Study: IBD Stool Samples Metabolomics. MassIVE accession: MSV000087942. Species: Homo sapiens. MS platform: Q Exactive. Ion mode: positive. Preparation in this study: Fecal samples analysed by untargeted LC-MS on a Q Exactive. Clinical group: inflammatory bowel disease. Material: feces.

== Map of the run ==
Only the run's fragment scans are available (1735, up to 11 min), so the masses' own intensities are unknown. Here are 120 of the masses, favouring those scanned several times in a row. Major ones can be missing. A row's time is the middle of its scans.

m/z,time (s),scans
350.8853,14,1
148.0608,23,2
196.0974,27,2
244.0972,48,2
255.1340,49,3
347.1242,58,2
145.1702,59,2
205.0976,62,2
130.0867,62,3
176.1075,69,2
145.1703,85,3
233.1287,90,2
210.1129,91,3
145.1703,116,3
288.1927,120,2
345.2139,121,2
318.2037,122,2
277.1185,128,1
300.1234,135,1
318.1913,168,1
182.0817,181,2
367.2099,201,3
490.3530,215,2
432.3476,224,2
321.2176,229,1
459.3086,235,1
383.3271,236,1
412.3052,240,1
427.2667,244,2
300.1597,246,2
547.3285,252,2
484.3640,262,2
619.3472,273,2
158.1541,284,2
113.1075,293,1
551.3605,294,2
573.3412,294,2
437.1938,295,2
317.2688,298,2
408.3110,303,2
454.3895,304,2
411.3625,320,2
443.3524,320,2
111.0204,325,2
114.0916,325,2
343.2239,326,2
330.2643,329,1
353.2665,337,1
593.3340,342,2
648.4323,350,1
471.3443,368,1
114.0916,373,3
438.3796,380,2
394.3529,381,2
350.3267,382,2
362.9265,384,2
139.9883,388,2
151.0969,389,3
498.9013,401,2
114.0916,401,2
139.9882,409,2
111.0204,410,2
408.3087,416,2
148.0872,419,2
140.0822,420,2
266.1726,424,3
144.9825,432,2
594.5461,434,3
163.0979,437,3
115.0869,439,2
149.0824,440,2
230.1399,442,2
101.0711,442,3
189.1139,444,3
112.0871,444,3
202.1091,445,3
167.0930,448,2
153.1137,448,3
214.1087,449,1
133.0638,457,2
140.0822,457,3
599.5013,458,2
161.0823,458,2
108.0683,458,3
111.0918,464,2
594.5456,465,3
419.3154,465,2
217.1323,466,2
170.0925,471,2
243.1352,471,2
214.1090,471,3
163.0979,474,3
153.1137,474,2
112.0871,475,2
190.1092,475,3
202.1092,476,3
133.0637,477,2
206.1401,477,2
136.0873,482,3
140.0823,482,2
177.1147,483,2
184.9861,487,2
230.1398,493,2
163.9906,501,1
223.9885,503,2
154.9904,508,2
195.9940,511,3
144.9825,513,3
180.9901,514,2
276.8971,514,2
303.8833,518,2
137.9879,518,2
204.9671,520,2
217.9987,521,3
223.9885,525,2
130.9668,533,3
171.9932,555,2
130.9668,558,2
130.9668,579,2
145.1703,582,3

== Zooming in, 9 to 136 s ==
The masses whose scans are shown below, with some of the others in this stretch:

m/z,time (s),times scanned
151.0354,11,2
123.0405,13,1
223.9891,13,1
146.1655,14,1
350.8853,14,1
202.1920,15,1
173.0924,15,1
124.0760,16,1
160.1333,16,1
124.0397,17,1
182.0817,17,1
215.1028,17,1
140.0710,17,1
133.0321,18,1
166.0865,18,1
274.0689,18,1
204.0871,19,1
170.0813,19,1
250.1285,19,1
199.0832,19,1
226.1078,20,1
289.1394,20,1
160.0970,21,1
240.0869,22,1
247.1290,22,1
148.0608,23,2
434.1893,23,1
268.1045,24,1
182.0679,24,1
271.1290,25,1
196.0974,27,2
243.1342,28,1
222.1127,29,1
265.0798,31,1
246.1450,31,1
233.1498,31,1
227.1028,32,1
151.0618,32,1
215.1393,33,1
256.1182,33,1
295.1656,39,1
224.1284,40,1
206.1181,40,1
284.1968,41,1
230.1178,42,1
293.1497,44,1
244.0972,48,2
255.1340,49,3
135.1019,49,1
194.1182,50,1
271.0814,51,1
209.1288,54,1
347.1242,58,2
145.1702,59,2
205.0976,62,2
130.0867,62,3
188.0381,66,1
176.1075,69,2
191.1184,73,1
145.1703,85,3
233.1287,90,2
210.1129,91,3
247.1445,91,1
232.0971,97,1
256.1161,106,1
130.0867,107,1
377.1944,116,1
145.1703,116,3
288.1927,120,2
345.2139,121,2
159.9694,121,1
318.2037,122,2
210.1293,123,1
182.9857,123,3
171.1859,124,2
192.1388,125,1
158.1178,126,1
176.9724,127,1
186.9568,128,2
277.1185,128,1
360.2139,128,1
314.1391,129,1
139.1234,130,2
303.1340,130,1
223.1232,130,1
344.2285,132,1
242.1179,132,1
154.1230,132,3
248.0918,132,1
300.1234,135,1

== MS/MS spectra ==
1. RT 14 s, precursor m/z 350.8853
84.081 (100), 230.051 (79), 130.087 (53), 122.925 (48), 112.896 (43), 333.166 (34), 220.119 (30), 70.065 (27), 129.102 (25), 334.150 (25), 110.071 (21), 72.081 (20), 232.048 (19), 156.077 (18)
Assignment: Likely inorganic or metal-containing ion. A better scan would help confirm this. Confidence 0.78.

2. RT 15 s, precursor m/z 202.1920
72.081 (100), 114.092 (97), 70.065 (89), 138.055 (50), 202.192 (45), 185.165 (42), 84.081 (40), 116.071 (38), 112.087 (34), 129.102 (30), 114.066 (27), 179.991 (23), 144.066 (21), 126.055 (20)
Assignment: Precursor loses NH3 to 185.165. Ion formula probably C10H24N3O+. Confidence 0.54.
Possible structures for C10H23N3O [M+H]+ (probability): N-[4-(4-aminobutylamino)butyl]acetamide, CC(=O)NCCCCNCCCCN (25%) | something else (75%)

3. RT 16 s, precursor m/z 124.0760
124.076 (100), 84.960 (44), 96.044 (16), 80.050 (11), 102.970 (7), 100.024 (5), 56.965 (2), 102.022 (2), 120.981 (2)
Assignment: Precursor loses C2H4 to 96.044. Ion C7H10NO+, likely [M+H]+ of C7H9NO; structure open.

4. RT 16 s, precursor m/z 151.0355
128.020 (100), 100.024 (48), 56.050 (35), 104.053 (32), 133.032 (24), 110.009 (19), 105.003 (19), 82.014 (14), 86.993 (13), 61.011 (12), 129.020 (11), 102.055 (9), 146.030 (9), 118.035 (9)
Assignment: Reads as magnesium adduct ion (MgC5H7N2O2+). A better scan would help confirm this. Confidence 0.77.

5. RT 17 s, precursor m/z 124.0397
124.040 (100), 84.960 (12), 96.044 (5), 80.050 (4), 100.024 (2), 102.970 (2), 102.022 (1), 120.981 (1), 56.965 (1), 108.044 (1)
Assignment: Precursor loses CO to 96.044, CO2 to 80.050. [M+H]+ of C6H5NO2; best candidate, uncertain: nicotinic acid, O=C(O)c1cccnc1.

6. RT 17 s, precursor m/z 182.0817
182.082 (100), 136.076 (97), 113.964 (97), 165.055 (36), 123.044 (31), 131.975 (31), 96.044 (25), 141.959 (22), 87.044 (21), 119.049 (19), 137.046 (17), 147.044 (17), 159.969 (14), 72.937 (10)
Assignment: Precursor loses NH3 to 165.055, H2O + NH3 to 147.044, CH2O2 to 136.076. [M+H]+ of C9H11NO3; best candidate, uncertain: Tyrosine, NC(Cc1ccc(O)cc1)C(=O)O. Confidence 0.68.
Possible structures for C9H11NO3 [M+H]+ (probability): Tyrosine, NC(Cc1ccc(O)cc1)C(=O)O (68%) | something else (32%)

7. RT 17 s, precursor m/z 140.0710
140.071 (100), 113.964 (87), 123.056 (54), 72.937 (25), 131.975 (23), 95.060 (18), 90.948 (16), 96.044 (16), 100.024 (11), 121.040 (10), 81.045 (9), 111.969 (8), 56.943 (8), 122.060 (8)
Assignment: Small ions: 122.060 C7H8NO+, 96.044 C5H6NO+, 95.060 C5H7N2+, 81.045 C4H5N2+. No formula scored well. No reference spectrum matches.

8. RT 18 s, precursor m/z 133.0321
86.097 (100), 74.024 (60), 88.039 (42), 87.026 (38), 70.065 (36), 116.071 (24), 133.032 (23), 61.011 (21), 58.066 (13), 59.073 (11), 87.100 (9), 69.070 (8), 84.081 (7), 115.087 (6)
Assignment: Precursor loses CH2O2 to 87.026. Small ions: 69.070 C5H9+. No formula scored well. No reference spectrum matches.

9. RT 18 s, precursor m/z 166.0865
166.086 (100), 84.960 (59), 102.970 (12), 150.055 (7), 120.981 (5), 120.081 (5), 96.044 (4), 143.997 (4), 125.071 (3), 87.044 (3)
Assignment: Composition C9H12NO2+; not identified further. A better scan would help confirm this.

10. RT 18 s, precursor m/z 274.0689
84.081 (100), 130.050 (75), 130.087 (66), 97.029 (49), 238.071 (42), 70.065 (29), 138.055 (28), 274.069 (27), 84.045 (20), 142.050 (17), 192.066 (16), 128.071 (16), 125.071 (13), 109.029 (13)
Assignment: [M+K]+ of C9H17NO6; a weak lead is Methyl 2-acetamido-2-deoxy-glucopyranoside, COC1OC(CO)C(O)C(O)C1NC(C)=O or something close to it. Another ion of the same compound would help confirm this. Confidence 0.60.

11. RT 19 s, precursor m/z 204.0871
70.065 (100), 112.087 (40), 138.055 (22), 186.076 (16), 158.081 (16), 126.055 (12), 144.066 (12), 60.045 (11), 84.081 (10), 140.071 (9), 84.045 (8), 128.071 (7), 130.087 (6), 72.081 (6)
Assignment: Precursor loses H2O to 186.076, CH2O2 to 158.081, C2H4O2 to 144.066. Assigned ions: 186.076 C8H12NO4+, 158.081 C7H12NO3+, 138.055 C7H8NO2+, 70.065 C4H8N+. Ion C8H14NO5+, likely [M+H]+ of C8H13NO5; structure open. Confidence 0.84.

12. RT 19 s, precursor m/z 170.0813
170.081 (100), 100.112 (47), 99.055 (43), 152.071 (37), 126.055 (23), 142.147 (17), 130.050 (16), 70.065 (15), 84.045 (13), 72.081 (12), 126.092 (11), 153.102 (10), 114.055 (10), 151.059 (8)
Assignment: Precursor loses H2O to 152.071, CO2 to 126.092. Fragment formulas: 152.071 C8H10NO2+, 130.050 C5H8NO3+, 126.055 C6H8NO2+. Composition C8H12NO3+; not identified further. Confidence 0.99.

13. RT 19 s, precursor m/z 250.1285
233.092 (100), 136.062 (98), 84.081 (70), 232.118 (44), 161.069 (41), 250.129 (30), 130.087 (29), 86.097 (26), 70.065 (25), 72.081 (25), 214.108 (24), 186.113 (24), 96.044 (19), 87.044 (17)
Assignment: Precursor loses H2O to 232.118, 2 H2O to 214.108, CH2O2 + H2O to 186.113, C6H12O6 to 70.065. Ion C10H20NO6+, likely [M+H]+ of C10H19NO6; structure open. Confidence 0.75.

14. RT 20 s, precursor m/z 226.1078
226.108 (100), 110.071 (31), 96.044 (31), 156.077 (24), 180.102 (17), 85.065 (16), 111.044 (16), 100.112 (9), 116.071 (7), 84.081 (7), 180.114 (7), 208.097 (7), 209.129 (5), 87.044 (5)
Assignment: Precursor loses H2O to 208.097, CH2O2 to 180.102. Fragments: 180.102 C10H14NO2+, 96.044 C5H6NO+, 85.065 C5H9O+. Composition C11H16NO4+; not identified further. Confidence 0.99.

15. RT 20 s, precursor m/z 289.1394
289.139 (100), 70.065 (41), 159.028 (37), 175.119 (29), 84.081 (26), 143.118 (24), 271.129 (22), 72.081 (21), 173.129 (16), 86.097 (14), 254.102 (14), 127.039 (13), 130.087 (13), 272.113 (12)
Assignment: Precursor loses NH3 to 272.113, H2O to 271.129, H2O + NH3 to 254.102. Ion C12H21N2O6+, likely [M+H]+ of C12H20N2O6; structure open. A better scan would help confirm this. Confidence 0.89.
Possible structures for C12H20N2O6 [M+H]+ (probability): 4-[6-(2,3,4-trihydroxybutyl)pyrazin-2-yl]butane-1,2,3-triol, OCC(O)C(O)Cc1cncc(CC(O)C(O)CO)n1 (10%) | 1-[5-(3,4-dihydroxybutyl)pyrazin-2-yl]butane-1,2,3,4-tetrol, OCC(O)CCc1cnc(C(O)C(O)C(O)CO)cn1 (7%) | 4-[5-(2,3,4-trihydroxybutyl)pyrazin-2-yl]butane-1,2,3-triol, OCC(O)C(O)Cc1cnc(CC(O)C(O)CO)cn1 (in silico) (5%) | 1-[5-(4,4-dihydroxybutyl)pyrazin-2-yl]butane-1,2,3,4-tetrol, OCC(O)C(O)C(O)c1cnc(CCCC(O)O)cn1 (3%) | something else (75%)

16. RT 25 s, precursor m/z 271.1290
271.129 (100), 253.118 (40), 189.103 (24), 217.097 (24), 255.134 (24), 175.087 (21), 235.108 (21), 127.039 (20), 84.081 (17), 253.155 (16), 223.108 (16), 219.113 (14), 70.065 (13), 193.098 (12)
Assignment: Elutes with scan 15, and together they fit one molecule, C12H20N2O6, as [M+H]+ there and [M+H-H2O]+ here. The ion is then C12H19N2O5+.

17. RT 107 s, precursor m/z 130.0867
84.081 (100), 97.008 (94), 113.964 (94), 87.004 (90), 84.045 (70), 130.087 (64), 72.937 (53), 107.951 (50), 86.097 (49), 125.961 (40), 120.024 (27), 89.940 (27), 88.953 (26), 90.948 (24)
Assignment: Precursor loses CO2 to 86.097, CH2O2 to 84.081, C2H6O to 84.045. Ion C6H12NO2+, likely [M+H]+ of C6H11NO2; structure open. Some main peaks are unassigned, so the spectrum may be mixed.

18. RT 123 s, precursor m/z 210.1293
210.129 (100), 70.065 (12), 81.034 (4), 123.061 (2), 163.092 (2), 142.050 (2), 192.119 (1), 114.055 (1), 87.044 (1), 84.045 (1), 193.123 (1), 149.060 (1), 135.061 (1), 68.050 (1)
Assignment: Precursor loses H2O to 192.119. Ion C12H17FNO+, likely [M+H]+ of C12H16FNO; structure open. Confidence 0.87.
Possible structures for C12H16FNO [M+H]+ (probability): [(3S,4R)-4-(4-fluorophenyl)piperidin-3-yl]methanol, OCC1CNCCC1c1ccc(F)cc1 (18%) | something else (82%)

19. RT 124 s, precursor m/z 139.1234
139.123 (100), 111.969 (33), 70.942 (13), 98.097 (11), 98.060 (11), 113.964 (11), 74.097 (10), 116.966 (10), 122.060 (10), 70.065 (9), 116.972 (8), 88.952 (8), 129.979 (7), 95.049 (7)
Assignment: Ion formula probably C8H15N2+. This spectrum alone may not be enough to confirm it.

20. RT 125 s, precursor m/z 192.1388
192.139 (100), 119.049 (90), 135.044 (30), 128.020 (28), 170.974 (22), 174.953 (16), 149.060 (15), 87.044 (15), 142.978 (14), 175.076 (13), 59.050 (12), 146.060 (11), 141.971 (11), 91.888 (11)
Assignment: [M+H]+ of C12H17NO; a weak lead is DEET, CCN(CC)C(=O)c1cccc(C)c1 or something close to it.

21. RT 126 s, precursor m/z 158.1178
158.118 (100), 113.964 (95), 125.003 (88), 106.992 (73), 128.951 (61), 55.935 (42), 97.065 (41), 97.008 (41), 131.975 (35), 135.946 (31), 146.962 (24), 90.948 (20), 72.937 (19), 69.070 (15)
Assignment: Fragment formulas: 97.065 C6H9O+, 69.070 C5H9+. Composition C8H16NO2+; not identified further. Some main peaks are unassigned, so the spectrum may be mixed.

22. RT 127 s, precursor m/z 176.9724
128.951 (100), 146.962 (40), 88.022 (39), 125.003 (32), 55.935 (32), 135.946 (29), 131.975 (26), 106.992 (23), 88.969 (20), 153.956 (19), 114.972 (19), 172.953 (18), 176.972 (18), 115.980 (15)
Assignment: Likely inorganic or metal-containing ion. Confidence 0.80.

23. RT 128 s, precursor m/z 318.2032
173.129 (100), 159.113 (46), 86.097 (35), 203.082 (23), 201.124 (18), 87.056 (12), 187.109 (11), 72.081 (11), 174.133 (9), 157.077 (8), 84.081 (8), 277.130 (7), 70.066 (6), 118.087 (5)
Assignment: Ion C14H28N3O5+, likely [M+H]+ of C14H27N3O5; structure open. Confidence 0.96.
Possible structures for C14H27N3O5 [M+H]+ (probability): Ser-Val-Ile, CCC(C)C(NC(=O)C(NC(=O)C(N)CO)C(C)C)C(=O)O (20%) | Ser-Val-Leu, CC(C)CC(NC(=O)C(NC(=O)C(N)CO)C(C)C)C(=O)O (15%) | Ser-Leu-Val, CC(C)CC(NC(=O)C(N)CO)C(=O)NC(C(=O)O)C(C)C (7%) | something else (58%)

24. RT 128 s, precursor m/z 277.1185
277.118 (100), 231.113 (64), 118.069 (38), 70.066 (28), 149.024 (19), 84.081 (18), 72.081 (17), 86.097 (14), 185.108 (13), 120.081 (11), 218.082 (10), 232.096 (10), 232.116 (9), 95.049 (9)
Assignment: Precursor loses CH3NO to 232.096, CH2O2 to 231.113. Fragment formulas: 231.113 C13H15N2O2+, 149.024 C8H5O3+, 70.066 C4H8N+. Ion C14H17N2O4+, likely [M+H]+ of C14H16N2O4; structure open. Confidence 0.79.

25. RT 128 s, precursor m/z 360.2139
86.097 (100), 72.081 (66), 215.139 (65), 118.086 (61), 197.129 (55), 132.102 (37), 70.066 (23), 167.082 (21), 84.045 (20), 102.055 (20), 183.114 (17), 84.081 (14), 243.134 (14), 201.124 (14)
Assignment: Peaks explained: 215.139 C10H19N2O3+, 197.129 C10H17N2O2+, 132.102 C6H14NO2+, 118.086 C5H12NO2+, 86.097 C5H12N+, 72.081 C4H10N+. [M+H]+ of C16H29N3O6; a weak lead is Glu-Ile-Val, CCC(C)C(NC(=O)C(N)CCC(=O)O)C(=O)NC(C(=O)O)C(C)C or something close to it. Confidence 0.51.
Possible structures for C16H29N3O6 [M+H]+ (probability): Glu-Ile-Val, CCC(C)C(NC(=O)C(N)CCC(=O)O)C(=O)NC(C(=O)O)C(C)C (34%) | Glu-Leu-Val, CC(C)CC(NC(=O)C(N)CCC(=O)O)C(=O)NC(C(=O)O)C(C)C (9%) | something else (57%)

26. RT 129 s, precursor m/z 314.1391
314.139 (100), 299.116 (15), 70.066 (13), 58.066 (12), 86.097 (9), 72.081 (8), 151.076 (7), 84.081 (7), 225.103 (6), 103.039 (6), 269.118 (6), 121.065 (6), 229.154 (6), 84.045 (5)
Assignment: Precursor loses CH3NO to 269.118. Ion formula probably C18H20NO4+. Confidence 0.86.

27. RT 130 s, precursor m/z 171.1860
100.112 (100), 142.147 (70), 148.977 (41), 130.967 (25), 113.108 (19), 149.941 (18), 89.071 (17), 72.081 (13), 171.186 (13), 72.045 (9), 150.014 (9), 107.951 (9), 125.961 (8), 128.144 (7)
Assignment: Assigned ions: 128.144 C8H18N+, 113.108 C6H13N2+, 100.112 C6H14N+, 72.081 C4H10N+. Ion C10H23N2+, likely [M+H]+ of C10H22N2; structure open. Confidence 0.87.
Possible structures for C10H22N2 [M+H]+ (probability): N,N,N',N'-tetraethylethene-1,2-diamine, CCN(C=CN(CC)CC)CC (17%) | something else (83%)

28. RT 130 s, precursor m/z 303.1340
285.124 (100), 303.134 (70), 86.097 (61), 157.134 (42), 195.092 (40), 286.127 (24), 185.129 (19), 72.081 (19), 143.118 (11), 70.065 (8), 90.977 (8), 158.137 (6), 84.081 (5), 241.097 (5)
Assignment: Precursor loses H2O to 285.124. [M+H]+ of C16H18N2O4; best candidate, uncertain: Aspergillspin B, OCC(O)C(O)CC(O)c1nccc2c1[nH]c1ccccc12. Confidence 0.62.
Possible structures for C16H18N2O4 [M+H]+ (probability): Aspergillspin B, OCC(O)C(O)CC(O)c1nccc2c1[nH]c1ccccc12 (62%) | something else (38%)

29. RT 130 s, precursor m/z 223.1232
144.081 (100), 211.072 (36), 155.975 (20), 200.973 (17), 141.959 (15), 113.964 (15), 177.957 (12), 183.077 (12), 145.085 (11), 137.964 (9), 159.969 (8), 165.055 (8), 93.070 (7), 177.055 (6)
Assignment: Small ions: 144.081 C10H10N+, 93.070 C7H9+. No formula scored well. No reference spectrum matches.

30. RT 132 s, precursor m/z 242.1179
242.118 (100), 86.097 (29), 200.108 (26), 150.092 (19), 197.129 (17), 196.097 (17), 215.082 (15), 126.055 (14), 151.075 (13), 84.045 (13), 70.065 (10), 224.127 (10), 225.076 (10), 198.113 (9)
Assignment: Precursor loses C2H2O to 200.108. Peaks explained: 200.108 C13H14NO+, 151.075 C9H11O2+, 150.092 C9H12NO+, 126.055 C6H8NO2+. Ion formula probably C15H16NO2+.

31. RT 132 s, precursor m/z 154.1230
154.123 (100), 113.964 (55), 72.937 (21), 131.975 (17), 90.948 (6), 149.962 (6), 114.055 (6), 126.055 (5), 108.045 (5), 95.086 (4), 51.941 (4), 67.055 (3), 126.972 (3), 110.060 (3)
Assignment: Ion formula probably C9H16NO+. A better scan would help confirm this.

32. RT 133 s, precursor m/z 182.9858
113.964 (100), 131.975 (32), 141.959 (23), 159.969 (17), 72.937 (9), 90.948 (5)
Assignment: Likely inorganic or metal-containing ion. Confidence 0.80.

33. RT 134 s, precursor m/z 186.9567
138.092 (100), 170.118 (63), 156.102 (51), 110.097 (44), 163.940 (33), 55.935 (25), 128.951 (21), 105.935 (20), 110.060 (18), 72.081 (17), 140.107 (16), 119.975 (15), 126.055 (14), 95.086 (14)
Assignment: Likely inorganic or metal-containing ion. A better scan would help confirm this. Confidence 0.78.

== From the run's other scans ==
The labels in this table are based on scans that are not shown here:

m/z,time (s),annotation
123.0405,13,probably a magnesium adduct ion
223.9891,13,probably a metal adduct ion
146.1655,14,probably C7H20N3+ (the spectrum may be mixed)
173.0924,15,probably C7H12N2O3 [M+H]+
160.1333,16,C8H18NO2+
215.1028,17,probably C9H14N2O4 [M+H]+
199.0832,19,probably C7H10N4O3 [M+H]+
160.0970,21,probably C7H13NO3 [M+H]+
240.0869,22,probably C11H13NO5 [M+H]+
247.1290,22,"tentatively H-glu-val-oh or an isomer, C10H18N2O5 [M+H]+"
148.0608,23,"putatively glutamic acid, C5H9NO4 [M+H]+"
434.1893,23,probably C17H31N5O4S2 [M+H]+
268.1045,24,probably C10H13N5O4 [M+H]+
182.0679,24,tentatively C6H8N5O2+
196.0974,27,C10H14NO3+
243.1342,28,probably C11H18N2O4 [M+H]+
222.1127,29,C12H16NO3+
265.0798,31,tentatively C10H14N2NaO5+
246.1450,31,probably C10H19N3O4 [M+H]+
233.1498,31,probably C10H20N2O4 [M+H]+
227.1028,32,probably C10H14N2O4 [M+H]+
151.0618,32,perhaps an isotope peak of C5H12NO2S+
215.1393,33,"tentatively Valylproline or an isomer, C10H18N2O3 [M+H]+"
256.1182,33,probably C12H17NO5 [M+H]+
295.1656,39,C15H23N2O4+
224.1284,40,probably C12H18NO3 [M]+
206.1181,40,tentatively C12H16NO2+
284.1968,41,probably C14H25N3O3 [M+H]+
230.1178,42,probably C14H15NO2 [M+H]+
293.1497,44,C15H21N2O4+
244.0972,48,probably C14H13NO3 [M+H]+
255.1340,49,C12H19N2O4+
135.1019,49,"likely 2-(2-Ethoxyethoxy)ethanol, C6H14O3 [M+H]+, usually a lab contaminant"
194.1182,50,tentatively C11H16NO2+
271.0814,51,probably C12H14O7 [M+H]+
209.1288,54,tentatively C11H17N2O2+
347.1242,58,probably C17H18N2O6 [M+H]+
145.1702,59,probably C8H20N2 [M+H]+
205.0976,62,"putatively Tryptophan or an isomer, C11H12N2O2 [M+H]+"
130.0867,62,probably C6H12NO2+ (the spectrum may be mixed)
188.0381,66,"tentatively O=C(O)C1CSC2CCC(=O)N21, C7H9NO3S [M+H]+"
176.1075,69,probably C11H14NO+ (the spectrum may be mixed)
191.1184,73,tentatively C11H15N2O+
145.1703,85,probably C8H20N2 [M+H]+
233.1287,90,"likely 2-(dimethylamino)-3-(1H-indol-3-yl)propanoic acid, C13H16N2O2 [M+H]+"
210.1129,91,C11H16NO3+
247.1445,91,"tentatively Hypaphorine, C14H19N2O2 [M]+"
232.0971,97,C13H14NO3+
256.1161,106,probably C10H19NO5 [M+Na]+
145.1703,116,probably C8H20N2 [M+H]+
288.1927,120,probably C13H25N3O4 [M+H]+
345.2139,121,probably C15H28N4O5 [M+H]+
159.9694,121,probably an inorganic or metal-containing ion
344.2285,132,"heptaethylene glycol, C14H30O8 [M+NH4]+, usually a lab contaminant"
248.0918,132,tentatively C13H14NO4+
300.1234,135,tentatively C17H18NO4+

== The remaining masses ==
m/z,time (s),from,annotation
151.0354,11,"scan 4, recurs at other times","probably a magnesium adduct ion (perhaps background, or a peak's tail)"
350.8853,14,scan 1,probably an inorganic or metal-containing ion
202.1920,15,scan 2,tentatively C10H24N3O+
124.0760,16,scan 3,probably C7H9NO [M+H]+
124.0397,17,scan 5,"tentatively nicotinic acid, C6H5NO2 [M+H]+"
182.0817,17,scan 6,"tentatively Tyrosine, C9H11NO3 [M+H]+"
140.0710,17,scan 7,unknown
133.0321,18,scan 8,unknown
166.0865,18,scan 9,probably C9H12NO2+
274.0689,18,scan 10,"tentatively Methyl 2-acetamido-2-deoxy-glucopyranoside or an isomer, C9H17NO6 [M+K]+"
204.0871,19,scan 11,probably C8H13NO5 [M+H]+
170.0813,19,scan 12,C8H12NO3+
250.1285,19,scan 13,probably C10H19NO6 [M+H]+
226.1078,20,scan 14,C11H16NO4+
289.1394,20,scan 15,probably C12H20N2O6 [M+H]+
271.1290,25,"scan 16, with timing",probably [M+H-H2O]+ of the molecule that gives 289.1394 (C12H20N2O6)
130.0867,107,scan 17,probably C6H11NO2 [M+H]+ (the spectrum may be mixed)
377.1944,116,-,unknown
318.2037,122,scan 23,probably C14H27N3O5 [M+H]+
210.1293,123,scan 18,probably C12H16FNO [M+H]+
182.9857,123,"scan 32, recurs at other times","probably an inorganic or metal-containing ion (perhaps background, or a peak's tail)"
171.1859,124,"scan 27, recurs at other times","probably C10H22N2 [M+H]+ (perhaps background, or a peak's tail)"
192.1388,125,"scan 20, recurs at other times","tentatively DEET or an isomer, C12H17NO [M+H]+ (perhaps background, or a peak's tail)"
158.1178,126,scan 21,probably C8H16NO2+ (the spectrum may be mixed)
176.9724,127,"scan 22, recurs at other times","probably an inorganic or metal-containing ion (perhaps background, or a peak's tail)"
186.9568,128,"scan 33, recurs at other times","probably an inorganic or metal-containing ion (perhaps background, or a peak's tail)"
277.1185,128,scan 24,probably C14H16N2O4 [M+H]+
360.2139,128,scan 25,"tentatively Glu-Ile-Val or an isomer, C16H29N3O6 [M+H]+"
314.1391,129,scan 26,tentatively C18H20NO4+
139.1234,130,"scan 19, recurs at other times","tentatively C8H15N2+ (perhaps background, or a peak's tail)"
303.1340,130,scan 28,"tentatively Aspergillspin B, C16H18N2O4 [M+H]+"
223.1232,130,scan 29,unknown
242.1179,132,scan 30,tentatively C15H16NO2+
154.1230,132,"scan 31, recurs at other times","tentatively C9H16NO+ (perhaps background, or a peak's tail)"

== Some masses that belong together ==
- At 20 s, 2 masses probably come from one molecule, C12H20N2O6: 289.1394 [M+H]+ and 271.1290 [M+H-H2O]+.